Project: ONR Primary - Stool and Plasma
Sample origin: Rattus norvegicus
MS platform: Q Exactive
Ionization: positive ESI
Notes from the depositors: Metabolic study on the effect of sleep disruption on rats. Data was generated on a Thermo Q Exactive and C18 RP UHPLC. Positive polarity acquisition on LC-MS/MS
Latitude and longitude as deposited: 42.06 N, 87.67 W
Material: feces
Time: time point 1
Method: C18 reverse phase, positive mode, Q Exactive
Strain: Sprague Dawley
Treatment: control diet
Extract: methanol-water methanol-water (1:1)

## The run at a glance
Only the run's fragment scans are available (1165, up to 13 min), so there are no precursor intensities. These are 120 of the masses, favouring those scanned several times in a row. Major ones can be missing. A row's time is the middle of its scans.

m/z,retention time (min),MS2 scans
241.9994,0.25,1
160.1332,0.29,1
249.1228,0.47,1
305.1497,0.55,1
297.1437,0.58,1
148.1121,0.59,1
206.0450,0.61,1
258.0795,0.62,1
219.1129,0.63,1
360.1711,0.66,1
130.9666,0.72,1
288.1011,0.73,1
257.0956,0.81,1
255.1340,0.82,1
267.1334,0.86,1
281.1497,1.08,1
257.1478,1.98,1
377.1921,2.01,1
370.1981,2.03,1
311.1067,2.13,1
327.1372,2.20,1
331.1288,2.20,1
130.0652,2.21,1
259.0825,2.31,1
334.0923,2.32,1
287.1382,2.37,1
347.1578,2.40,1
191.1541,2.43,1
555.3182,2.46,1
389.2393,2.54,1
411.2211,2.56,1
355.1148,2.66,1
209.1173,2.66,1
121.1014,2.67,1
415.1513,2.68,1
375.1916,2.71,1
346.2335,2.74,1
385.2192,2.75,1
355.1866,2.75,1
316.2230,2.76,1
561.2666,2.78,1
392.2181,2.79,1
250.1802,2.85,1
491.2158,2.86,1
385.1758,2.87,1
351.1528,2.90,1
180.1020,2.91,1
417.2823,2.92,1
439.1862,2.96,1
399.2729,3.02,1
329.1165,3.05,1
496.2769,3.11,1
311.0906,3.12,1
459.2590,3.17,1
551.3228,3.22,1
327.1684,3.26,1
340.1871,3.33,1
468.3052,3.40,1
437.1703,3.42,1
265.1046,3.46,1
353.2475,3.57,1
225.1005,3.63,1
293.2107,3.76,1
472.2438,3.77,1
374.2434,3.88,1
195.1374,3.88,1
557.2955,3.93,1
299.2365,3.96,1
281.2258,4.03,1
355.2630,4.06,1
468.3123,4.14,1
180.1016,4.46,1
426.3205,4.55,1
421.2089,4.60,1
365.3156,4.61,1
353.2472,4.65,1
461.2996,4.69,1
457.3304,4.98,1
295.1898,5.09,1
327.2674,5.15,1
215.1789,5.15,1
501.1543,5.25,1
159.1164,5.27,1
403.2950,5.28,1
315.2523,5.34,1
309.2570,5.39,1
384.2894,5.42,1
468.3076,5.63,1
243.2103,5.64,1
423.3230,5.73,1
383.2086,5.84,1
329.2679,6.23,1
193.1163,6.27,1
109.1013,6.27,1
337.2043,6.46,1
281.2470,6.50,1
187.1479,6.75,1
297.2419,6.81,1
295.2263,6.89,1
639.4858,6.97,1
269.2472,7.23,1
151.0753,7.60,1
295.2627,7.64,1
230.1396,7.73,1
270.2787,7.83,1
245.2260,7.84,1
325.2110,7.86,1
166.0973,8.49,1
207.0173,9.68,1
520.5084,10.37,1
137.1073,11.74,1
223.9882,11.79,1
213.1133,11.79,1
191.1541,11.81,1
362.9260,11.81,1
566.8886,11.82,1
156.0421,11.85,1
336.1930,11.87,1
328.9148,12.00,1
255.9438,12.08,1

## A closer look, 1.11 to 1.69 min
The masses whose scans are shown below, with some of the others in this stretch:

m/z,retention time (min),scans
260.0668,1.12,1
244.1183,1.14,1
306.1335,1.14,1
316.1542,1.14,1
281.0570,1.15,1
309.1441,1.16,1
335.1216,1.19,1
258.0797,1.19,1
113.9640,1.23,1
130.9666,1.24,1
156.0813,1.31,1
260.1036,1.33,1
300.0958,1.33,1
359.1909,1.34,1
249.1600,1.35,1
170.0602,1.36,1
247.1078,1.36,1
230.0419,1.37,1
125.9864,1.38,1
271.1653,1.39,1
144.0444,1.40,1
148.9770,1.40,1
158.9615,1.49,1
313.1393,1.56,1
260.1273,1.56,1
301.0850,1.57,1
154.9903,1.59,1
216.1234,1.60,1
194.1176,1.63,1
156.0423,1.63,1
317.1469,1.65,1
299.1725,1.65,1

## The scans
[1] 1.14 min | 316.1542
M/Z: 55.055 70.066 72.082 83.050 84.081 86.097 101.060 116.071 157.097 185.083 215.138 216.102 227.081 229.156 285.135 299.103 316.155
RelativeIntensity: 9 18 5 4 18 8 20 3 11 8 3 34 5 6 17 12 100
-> The ion is C18H22NO4+. Confidence 0.98.
Annotated peaks: 316.155 precursor; 216.102 C13H14NO2+; 116.071 C5H10NO2+; 101.060 C5H9O2+; 86.097 C5H12N+; 84.081 C5H10N+; 83.050 C5H7O+; 72.082 C4H10N+; 70.066 C4H8N+; 55.055 C4H7+

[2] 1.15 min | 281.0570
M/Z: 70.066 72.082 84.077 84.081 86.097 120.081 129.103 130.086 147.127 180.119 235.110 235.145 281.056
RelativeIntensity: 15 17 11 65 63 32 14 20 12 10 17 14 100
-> Ion formula probably C10H14N2NaO4S+. Another ion of the same compound would help confirm this. Confidence 0.68.
Annotated peaks: 281.056 precursor; 130.086 C6H12NO2+; 129.103 C6H13N2O+; 120.081 C8H10N+; 86.097 C5H12N+; 84.081 C5H10N+; 72.082 C4H10N+; 70.066 C4H8N+

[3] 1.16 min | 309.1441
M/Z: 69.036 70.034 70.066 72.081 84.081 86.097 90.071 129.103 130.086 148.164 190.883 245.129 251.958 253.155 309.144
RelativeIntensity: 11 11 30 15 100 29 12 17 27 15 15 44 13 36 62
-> The ion is C15H21N2O5+. Confidence 0.94.
Annotated peaks: 309.144 precursor; 253.155 C13H21N2O3+; 245.129 C14H17N2O2+; 130.086 C6H12NO2+; 129.103 C6H13N2O+; 86.097 C5H12N+; 84.081 C5H10N+; 72.081 C4H10N+; 70.066 C4H8N+

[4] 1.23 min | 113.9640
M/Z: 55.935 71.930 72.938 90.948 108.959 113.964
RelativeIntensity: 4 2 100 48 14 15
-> Probably not a sample metabolite as such: iron adduct ion, FeC2H4NO+. Confidence 0.97.

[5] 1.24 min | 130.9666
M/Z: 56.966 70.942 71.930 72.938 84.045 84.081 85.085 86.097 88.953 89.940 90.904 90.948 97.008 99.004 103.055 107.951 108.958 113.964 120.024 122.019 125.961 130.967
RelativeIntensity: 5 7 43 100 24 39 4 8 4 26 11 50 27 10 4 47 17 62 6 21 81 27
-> Likely inorganic or metal-containing ion. Confidence 0.80.

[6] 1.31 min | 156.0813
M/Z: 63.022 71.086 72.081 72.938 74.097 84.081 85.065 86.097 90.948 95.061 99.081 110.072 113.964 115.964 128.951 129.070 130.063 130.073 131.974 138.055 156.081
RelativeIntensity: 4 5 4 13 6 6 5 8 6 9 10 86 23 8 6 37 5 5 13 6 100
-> Ion formula probably C11H10N+.

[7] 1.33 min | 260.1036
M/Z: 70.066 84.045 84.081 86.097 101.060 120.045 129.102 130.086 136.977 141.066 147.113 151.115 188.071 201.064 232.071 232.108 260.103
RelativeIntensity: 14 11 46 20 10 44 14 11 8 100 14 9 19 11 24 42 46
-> Fragments with one fitting formula: 141.066 C6H9N2O2+, 130.086 C6H12NO2+, 101.060 C5H9O2+, 86.097 C5H12N+, 84.081 C5H10N+, 84.045 C4H6NO+. Commonly read as 86.097 (leucine or isoleucine immonium), 84.081 (lysine or pipecolate immonium), though other structures fit.

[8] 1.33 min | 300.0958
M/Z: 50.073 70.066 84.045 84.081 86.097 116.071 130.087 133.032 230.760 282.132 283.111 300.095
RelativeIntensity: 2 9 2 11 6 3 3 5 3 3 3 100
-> Fragments with one fitting formula: 130.087 C6H12NO2+, 116.071 C5H10NO2+, 86.097 C5H12N+, 84.081 C5H10N+, 70.066 C4H8N+. Commonly read as 86.097 (leucine or isoleucine immonium), 84.081 (lysine or pipecolate immonium), 70.066 (proline immonium), though other structures fit.

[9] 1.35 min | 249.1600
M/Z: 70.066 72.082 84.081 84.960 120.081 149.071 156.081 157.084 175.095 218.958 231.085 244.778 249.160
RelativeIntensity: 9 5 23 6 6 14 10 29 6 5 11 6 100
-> Fragments with one fitting formula: 120.081 C8H10N+, 84.081 C5H10N+. Commonly read as 120.081 (phenylalanine immonium), 84.081 (lysine or pipecolate immonium), though other structures fit.

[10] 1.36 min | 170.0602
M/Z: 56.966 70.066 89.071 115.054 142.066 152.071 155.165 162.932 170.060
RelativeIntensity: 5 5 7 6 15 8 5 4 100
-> The ion is C11H8NO+. This scan alone may not settle the call.

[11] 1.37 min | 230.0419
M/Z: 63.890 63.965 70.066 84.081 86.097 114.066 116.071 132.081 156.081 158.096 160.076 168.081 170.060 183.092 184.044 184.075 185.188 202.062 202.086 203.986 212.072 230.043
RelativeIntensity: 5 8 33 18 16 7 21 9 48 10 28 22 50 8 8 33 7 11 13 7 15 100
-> Fragments with one fitting formula: 116.071 C5H10NO2+.

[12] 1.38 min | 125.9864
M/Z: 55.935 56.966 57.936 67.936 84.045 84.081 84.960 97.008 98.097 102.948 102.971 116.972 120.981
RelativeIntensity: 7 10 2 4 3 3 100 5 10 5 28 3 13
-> Probably not a sample metabolite as such: calcium adduct ion, CaC3H4NO2+. Confidence 0.65.

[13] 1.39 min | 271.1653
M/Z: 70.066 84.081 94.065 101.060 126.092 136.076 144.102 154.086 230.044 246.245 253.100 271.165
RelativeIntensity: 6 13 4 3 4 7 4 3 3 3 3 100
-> Ion formula probably C13H23N2O4+. This scan alone may not settle the call. Confidence 0.72.
Annotated peaks: 271.165 precursor; 154.086 C8H12NO2+; 144.102 C7H14NO2+; 136.076 C8H10NO+; 126.092 C7H12NO+; 101.060 C5H9O2+; 94.065 C6H8N+; 84.081 C5H10N+; 70.066 C4H8N+

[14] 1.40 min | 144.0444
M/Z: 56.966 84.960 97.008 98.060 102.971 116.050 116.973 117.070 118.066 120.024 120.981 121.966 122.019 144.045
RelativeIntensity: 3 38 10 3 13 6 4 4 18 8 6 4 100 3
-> Ion formula probably C9H6NO+. This scan alone may not settle the call. Some main peaks are unassigned, so the spectrum may be mixed.

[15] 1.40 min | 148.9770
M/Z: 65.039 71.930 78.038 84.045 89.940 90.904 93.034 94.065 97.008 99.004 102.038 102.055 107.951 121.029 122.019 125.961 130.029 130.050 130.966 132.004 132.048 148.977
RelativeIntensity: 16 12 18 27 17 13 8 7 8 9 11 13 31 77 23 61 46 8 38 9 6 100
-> Probably not a sample metabolite as such: iron adduct ion, FeC2H7NO3+. Confidence 0.97.

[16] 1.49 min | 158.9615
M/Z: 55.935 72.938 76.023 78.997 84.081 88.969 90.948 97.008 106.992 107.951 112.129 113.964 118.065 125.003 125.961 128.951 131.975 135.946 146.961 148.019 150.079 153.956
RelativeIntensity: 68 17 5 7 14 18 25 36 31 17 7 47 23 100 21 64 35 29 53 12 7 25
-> Likely salt cluster ion. Confidence 0.80.

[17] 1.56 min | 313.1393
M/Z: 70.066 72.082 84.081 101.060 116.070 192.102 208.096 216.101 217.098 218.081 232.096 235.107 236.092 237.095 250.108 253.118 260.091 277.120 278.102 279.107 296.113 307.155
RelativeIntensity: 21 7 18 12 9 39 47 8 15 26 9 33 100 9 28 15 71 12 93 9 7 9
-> Likely formula C14H20N2O6 ([M+H]+, ion C14H21N2O6+). Confidence 0.83.
Annotated peaks: 296.113 C14H18NO6+; 278.102 C14H16NO5+; 277.120 C14H17N2O4+; 260.091 C14H14NO4+; 253.118 C12H17N2O4+; 250.108 C13H16NO4+; 236.092 C12H14NO4+; 232.096 C13H14NO3+; 218.081 C12H12NO3+; 217.098 C12H13N2O2+; 208.096 C11H14NO3+; 192.102 C11H14NO2+; 116.070 C5H10NO2+; 101.060 C5H9O2+; 84.081 C5H10N+; 70.066 C4H8N+

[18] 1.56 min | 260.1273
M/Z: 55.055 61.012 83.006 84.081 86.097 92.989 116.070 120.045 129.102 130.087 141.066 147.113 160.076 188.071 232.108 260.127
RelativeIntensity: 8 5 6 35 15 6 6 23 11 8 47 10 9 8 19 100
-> Fragments with one fitting formula: 130.087 C6H12NO2+, 129.102 C6H13N2O+, 116.070 C5H10NO2+, 86.097 C5H12N+, 84.081 C5H10N+. Commonly read as 86.097 (leucine or isoleucine immonium), 84.081 (lysine or pipecolate immonium), though other structures fit.

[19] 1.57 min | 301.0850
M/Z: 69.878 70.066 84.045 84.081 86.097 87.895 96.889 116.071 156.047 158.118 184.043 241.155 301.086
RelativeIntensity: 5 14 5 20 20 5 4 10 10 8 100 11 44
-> Ion formula probably C12H17N2O5S+. Confidence 0.79.
Annotated peaks: 301.086 precursor; 184.043 C8H10NO2S+; 156.047 C7H10NOS+; 116.071 C5H10NO2+; 86.097 C5H12N+; 84.081 C5H10N+; 84.045 C4H6NO+; 70.066 C4H8N+

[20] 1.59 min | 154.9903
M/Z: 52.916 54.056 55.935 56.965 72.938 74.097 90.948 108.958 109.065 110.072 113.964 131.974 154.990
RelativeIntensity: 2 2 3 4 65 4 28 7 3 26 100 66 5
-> Likely inorganic or metal-containing ion. Confidence 0.80.

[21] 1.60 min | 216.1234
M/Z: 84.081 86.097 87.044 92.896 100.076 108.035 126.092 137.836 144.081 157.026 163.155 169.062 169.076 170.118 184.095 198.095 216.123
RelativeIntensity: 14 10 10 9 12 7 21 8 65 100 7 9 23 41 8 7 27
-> Likely formula C10H17NO4 ([M+H]+, ion C10H18NO4+). Confidence 0.83.
Annotated peaks: 216.123 precursor; 170.118 C9H16NO2+; 144.081 C10H10N+; 126.092 C7H12NO+; 100.076 C5H10NO+; 87.044 C4H7O2+; 86.097 C5H12N+; 84.081 C5H10N+
Ranked candidates for C10H17NO4 [M+H]+: CC(C)C(C(=O)O)N1CCCC1C(=O)O (39%); 3-methyl-2-(4-oxopentanoylamino)butanoic acid, CC(=O)CCC(=O)NC(C(=O)O)C(C)C (6%); CCCC(=O)NC(CCC(C)=O)C(=O)O (in silico) (3%); something else (52%)

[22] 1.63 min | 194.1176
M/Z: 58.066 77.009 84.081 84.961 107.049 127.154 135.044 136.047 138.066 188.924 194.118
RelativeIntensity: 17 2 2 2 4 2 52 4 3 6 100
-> [M]+ of C11H16NO2; best candidate, uncertain: (4-carboxyphenyl)methyl-trimethylazanium, C[N+](C)(C)Cc1ccc(C(=O)O)cc1. Confidence 0.56.
Annotated peaks: 194.118 precursor; 135.044 C8H7O2+; 107.049 C7H7O+; 84.081 C5H10N+; 58.066 C3H8N+
Ranked candidates for C11H16NO2 [M]+: (4-carboxyphenyl)methyl-trimethylazanium, C[N+](C)(C)Cc1ccc(C(=O)O)cc1 (56%); (3-carboxyphenyl)methyl-trimethylazanium, C[N+](C)(C)Cc1cccc(C(=O)O)c1 (6%); something else (38%)

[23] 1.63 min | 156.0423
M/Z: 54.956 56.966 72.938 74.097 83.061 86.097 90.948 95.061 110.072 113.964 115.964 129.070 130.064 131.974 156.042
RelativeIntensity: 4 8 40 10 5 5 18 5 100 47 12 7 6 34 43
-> Not annotated.

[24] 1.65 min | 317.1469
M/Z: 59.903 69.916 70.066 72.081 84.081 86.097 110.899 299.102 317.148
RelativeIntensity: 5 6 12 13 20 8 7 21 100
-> The ion is C15H22N2NaO4+. Confidence 0.91. Likely class: Carboxylic acids and derivatives. Another ion of the same compound would help confirm this.
Annotated peaks: 317.148 precursor; 86.097 C5H12N+; 84.081 C5H10N+; 72.081 C4H10N+; 70.066 C4H8N+

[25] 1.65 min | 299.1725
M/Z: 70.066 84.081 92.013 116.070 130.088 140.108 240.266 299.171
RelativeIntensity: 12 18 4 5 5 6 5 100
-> Fragments with one fitting formula: 116.070 C5H10NO2+, 84.081 C5H10N+, 70.066 C4H8N+. Commonly read as 84.081 (lysine or pipecolate immonium), 70.066 (proline immonium), though other structures fit.

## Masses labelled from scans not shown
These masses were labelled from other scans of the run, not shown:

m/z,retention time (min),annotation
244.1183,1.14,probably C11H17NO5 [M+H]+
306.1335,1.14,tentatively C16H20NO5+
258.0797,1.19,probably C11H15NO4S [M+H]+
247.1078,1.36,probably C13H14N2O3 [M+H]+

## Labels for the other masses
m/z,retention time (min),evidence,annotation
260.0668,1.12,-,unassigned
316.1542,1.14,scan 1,C18H22NO4+
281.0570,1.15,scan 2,tentatively C10H14N2NaO4S+
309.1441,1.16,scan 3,C15H21N2O5+
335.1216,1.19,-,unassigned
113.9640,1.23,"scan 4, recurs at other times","probably an iron adduct ion (perhaps background, or a peak's tail)"
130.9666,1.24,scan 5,probably an inorganic or metal-containing ion
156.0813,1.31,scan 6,tentatively C11H10N+
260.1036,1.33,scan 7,unassigned
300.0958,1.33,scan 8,unassigned
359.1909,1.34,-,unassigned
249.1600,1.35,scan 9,unassigned
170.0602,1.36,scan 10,probably C11H8NO+
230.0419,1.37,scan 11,unassigned
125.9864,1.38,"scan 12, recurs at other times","probably a calcium adduct ion (perhaps background, or a peak's tail)"
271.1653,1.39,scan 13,tentatively C13H23N2O4+
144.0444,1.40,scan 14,tentatively C9H6NO+ (the spectrum may be mixed)
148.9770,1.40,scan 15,probably an iron adduct ion
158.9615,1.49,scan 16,probably a salt cluster ion
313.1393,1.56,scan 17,probably C14H20N2O6 [M+H]+
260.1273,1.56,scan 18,unassigned
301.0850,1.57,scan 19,tentatively C12H17N2O5S+
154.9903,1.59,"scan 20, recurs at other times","probably an inorganic or metal-containing ion (perhaps background, or a peak's tail)"
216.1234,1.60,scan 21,probably C10H17NO4 [M+H]+
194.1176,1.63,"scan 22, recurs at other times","tentatively (4-carboxyphenyl)methyl-trimethylazanium, C11H16NO2 [M]+, usually a lab contaminant (perhaps background, or a peak's tail)"
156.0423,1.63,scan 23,unassigned
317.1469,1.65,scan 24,probably C15H22N2NaO4+
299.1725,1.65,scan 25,unassigned